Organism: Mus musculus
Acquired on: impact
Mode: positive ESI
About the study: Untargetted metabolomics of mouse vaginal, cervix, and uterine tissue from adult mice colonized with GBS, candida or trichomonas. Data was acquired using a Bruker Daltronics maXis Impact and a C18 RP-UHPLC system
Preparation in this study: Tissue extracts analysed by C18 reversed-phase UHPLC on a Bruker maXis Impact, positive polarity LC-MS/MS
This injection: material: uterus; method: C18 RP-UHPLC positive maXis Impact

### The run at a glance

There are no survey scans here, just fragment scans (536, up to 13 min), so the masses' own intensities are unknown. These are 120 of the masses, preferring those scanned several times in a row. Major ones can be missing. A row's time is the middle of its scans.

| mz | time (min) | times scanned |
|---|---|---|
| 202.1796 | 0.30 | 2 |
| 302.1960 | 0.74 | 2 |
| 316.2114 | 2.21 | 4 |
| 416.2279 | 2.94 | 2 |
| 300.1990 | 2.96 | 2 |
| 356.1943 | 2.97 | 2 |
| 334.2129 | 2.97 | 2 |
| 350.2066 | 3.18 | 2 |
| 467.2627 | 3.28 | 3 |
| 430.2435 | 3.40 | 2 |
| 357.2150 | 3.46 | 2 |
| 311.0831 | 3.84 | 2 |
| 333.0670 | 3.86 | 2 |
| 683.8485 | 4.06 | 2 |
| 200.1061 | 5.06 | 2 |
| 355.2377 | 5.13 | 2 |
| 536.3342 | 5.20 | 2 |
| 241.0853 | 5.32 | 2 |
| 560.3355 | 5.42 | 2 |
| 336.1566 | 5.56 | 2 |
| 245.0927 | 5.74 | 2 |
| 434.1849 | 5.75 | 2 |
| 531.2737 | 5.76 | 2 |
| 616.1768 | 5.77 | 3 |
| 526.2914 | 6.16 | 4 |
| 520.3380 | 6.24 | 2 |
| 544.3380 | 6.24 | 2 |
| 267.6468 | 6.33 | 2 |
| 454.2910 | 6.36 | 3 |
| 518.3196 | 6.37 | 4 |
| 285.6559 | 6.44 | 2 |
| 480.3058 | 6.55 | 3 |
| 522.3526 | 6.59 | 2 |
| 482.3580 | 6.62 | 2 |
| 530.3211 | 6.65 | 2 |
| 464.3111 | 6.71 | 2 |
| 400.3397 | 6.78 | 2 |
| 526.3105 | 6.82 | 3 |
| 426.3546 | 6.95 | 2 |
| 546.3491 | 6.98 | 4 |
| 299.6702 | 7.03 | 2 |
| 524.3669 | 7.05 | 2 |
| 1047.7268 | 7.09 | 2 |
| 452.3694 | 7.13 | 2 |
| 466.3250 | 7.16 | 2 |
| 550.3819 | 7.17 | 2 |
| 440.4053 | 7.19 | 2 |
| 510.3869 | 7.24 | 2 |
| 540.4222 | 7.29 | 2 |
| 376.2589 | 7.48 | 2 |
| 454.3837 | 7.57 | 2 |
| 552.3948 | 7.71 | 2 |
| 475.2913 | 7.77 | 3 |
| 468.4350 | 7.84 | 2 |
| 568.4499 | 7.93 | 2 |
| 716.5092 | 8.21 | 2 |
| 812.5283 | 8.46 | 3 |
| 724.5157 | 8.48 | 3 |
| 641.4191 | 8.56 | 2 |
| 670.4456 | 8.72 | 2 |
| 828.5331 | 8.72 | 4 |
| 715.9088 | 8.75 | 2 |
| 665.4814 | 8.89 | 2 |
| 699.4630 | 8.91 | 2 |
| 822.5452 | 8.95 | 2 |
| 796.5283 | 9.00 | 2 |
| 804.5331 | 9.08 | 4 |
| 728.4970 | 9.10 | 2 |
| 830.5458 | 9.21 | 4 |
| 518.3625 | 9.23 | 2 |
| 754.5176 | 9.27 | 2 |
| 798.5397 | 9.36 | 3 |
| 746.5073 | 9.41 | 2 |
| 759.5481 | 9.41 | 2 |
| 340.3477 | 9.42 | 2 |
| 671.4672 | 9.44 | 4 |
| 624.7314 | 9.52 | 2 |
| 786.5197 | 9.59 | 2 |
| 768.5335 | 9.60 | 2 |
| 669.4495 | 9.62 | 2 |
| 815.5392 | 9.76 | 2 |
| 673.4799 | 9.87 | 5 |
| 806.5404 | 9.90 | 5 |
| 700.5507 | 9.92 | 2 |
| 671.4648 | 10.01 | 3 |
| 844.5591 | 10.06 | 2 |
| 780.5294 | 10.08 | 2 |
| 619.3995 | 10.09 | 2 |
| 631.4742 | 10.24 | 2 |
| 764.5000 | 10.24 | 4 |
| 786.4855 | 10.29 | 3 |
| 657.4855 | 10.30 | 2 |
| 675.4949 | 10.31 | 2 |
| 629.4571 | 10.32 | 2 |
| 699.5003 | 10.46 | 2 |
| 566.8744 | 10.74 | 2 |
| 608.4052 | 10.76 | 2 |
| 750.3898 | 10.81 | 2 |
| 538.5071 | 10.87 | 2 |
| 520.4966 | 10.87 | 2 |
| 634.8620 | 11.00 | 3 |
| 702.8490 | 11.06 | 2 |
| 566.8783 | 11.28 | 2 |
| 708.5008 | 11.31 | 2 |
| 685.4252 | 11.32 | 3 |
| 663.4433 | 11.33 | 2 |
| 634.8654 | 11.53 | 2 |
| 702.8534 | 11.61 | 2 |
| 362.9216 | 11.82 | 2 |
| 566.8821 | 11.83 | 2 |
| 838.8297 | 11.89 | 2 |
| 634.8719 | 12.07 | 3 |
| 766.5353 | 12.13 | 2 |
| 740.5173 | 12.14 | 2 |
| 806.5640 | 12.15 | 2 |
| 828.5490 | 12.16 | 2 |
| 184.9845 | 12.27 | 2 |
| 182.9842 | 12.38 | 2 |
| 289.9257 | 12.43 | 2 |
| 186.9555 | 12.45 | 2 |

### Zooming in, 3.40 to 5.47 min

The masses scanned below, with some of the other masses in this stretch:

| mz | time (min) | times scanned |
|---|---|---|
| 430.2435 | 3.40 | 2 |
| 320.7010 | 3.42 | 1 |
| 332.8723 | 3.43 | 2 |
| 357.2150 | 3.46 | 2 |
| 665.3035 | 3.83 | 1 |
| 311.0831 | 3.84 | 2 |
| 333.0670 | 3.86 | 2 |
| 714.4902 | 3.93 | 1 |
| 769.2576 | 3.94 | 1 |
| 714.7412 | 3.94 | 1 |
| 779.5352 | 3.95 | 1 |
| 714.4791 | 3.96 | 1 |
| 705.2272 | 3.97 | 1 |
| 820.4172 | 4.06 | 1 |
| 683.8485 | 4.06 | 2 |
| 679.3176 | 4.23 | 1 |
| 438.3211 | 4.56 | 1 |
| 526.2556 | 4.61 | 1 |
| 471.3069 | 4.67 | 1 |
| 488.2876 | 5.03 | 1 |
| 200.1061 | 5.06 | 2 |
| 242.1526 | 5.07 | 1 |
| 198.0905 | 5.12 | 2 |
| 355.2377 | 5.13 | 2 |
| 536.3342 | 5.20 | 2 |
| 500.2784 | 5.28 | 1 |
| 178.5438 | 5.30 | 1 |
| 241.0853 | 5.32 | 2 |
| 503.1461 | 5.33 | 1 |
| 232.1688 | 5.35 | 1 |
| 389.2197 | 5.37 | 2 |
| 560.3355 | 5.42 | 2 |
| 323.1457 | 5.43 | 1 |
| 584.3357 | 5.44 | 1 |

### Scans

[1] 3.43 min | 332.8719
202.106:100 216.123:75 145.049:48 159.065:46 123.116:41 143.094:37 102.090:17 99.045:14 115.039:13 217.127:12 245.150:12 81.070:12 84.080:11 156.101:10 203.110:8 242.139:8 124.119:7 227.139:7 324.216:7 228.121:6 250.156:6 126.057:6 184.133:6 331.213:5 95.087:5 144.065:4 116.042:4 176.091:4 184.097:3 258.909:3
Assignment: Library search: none. Formula: undetermined. By mass alone: 123.116 C9H15+, 99.045 C5H7O2+, 84.080 C5H10N+, 81.070 C6H9+.

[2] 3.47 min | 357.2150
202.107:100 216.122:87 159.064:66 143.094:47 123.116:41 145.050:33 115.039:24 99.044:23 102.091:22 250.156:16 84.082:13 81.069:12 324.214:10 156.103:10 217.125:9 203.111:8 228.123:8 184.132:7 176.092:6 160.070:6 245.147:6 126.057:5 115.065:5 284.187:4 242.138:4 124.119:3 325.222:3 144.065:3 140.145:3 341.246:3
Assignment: Probably not a sample metabolite as such: magnesium adduct ion, MgC17H34N2O2Cl+. Confidence 0.51.

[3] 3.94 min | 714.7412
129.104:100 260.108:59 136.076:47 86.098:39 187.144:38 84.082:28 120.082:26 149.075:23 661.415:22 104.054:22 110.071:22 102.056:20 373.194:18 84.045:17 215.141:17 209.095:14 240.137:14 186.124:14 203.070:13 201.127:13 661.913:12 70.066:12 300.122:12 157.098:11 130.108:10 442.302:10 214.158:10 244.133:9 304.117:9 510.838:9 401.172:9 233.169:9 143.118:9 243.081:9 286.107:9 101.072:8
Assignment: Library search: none. Formula: undetermined. By mass alone: 84.045 C4H6NO+, 70.066 C4H8N+.

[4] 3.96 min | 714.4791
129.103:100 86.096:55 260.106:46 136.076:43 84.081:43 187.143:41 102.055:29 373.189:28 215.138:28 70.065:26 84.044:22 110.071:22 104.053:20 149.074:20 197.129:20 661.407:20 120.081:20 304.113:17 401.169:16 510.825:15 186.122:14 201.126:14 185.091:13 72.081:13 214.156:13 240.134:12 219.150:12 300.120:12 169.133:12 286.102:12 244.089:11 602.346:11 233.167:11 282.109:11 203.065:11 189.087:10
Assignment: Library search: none. Formula: undetermined. By mass alone: 129.103 C6H13N2O+, 102.055 C4H8NO2+, 86.096 C5H12N+, 84.081 C5H10N+, 72.081 C4H10N+, 70.065 C4H8N+.

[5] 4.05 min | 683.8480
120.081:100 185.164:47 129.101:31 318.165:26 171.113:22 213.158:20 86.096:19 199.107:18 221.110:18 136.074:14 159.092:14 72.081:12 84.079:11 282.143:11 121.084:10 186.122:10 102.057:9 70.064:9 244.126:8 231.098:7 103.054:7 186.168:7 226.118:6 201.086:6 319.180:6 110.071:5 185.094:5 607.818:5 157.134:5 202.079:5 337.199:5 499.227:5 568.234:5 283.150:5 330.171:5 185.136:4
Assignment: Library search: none. Formula: undetermined. By mass alone: 120.081 C8H10N+, 103.054 C8H7+, 86.096 C5H12N+, 84.079 C5H10N+, 72.081 C4H10N+, 70.064 C4H8N+.

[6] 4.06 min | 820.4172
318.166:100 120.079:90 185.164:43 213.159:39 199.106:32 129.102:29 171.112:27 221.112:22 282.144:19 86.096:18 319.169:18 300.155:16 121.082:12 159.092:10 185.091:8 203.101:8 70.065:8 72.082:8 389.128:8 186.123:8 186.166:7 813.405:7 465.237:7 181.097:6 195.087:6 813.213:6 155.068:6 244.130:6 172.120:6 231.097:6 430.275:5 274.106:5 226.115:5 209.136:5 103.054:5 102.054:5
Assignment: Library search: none. Formula: undetermined. By mass alone: 103.054 C8H7+, 102.054 C4H8NO2+, 86.096 C5H12N+, 70.065 C4H8N+.

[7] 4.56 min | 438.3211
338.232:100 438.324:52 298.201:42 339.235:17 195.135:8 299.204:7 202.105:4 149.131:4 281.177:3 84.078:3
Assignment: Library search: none. Tentative formulas, best first: C25H44NO5+ 0.43.

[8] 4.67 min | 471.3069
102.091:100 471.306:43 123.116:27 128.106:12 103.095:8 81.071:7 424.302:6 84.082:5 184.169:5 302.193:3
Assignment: C24H43N2O7+; most likely C24H42N2O7 as [M+H]+. No structure assigned. Confidence 0.80.
Assigned peaks: m/z 84.082 C5H10N+ | m/z 102.091 C5H12NO+ | m/z 123.116 C9H15+ | m/z 128.106 C7H14NO+ | m/z 184.169 C11H22NO+ | m/z 471.306 precursor

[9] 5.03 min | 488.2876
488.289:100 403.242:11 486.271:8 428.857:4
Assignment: Best ion formula, uncertain: C28H39N3NaO3+. This scan alone may not settle the call.

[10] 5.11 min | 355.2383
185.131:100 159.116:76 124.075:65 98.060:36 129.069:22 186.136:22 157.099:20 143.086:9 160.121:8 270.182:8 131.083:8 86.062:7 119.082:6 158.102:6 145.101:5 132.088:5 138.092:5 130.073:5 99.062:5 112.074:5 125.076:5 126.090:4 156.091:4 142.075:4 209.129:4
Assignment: Best ion formula, uncertain: C22H31N2O2+. Confidence 0.77.
Assigned peaks: m/z 98.060 C5H8NO+ | m/z 112.074 C6H10NO+ | m/z 119.082 C4H11N2O2+ | m/z 124.075 C7H10NO+ | m/z 129.069 C10H9+ | m/z 131.083 C10H11+ | m/z 138.092 C8H12NO+ | m/z 143.086 C11H11+ | m/z 145.101 C11H13+ | m/z 157.099 C12H13+ | m/z 159.116 C12H15+ | m/z 185.131 C14H17+ | m/z 270.182 C18H24NO+ (C4H7NO lost)

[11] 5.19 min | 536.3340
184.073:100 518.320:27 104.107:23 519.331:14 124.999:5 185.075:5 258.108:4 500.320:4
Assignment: C26H51NO8P+; most likely C26H50NO8P as [M+H]+. No structure assigned. Confidence 0.80. Likely class: Glycerophospholipids.
Assigned peaks: m/z 104.107 C5H14NO+ | m/z 124.999 C2H6O4P+ | m/z 518.320 C26H49NO7P+ (H2O lost)

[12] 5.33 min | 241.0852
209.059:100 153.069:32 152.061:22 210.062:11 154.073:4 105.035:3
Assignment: Level 2: Methyl 2-benzoylbenzoate | C15H12O3 | [M+H]+ | COC(=O)c1ccccc1C(=O)c1ccccc1.
Assigned peaks: m/z 153.069 C12H9+ (C3H4O3 lost) | m/z 209.059 C14H9O2+ (CH4O lost)

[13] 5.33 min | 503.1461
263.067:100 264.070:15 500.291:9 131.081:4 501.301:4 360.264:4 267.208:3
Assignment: Appears at about the same time as scan 12, and the two masses fit one molecule, C15H12O3, as [M+H]+ there and [2M+Na]+ here. So this ion is probably C30H24NaO6+.

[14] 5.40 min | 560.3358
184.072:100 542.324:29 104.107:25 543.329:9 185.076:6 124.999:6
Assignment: Probably LPC 20:4;O, C28H50NO8P, as [M+H]+. Confidence 0.80.
Assigned peaks: m/z 104.107 C5H14NO+ | m/z 124.999 C2H6O4P+ | m/z 542.324 C28H49NO7P+ (H2O lost)

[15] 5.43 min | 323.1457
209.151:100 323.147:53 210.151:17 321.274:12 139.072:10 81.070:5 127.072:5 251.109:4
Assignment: Best ion formula, uncertain: C15H24NaO6+. This scan alone may not settle the call. Confidence 0.80.
Assigned peaks: m/z 81.070 C6H9+ | m/z 127.072 C5H12NaO2+ | m/z 139.072 C6H12NaO2+ | m/z 323.147 precursor

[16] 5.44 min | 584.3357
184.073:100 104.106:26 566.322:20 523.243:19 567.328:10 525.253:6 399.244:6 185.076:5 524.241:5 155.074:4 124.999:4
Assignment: C30H51NO8P+; most likely C30H50NO8P as [M+H]+. No structure assigned. Confidence 0.92. Likely class: Glycerophospholipids.
Assigned peaks: m/z 104.106 C5H14NO+ | m/z 124.999 C2H6O4P+ | m/z 399.244 C18H40O7P+ | m/z 525.253 C27H42O8P+ (C3H9N lost) | m/z 566.322 C30H49NO7P+ (H2O lost)

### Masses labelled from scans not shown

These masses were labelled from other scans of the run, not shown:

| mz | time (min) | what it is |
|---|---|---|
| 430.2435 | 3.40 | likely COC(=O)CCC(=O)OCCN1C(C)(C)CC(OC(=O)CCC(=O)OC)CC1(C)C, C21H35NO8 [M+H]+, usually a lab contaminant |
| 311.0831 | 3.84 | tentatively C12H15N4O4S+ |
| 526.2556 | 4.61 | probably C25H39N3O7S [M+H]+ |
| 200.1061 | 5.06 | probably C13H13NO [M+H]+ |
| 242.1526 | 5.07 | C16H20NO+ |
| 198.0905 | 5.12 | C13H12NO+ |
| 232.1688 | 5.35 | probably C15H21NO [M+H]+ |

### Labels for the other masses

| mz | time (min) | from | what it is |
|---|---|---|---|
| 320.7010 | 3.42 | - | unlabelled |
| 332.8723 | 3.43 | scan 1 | unlabelled |
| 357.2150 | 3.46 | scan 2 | probably a magnesium adduct ion |
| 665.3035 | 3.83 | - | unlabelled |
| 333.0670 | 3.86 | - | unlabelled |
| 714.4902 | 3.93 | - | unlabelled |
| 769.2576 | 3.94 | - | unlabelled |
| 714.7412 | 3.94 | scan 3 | unlabelled |
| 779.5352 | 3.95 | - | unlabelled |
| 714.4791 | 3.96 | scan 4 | unlabelled |
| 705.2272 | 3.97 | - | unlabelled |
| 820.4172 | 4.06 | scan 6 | unlabelled |
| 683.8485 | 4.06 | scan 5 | unlabelled |
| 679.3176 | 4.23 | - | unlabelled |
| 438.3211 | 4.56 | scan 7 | unlabelled |
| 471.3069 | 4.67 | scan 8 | probably C24H42N2O7 [M+H]+ |
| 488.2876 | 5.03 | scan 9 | tentatively C28H39N3NaO3+ |
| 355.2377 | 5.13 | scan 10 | tentatively C22H31N2O2+ |
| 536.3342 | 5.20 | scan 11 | probably C26H50NO8P [M+H]+ |
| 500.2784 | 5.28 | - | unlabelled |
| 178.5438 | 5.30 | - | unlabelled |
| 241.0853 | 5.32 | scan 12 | putatively Methyl 2-benzoylbenzoate, C15H12O3 [M+H]+, usually a lab contaminant |
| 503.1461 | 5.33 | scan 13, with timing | probably [2M+Na]+ of the molecule that gives 241.0853 (putatively Methyl 2-benzoylbenzoate), usually a lab contaminant |
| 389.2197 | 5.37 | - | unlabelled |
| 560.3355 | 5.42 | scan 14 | likely LPC 20:4;O, C28H50NO8P [M+H]+ |
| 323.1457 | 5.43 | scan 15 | tentatively C15H24NaO6+ |
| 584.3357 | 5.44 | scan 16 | probably C30H50NO8P [M+H]+ |

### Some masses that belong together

- At 5.32 min, 2 masses probably come from one molecule, putatively Methyl 2-benzoylbenzoate (C15H12O3), usually a lab contaminant: 241.0853 [M+H]+ and 503.1461 [2M+Na]+.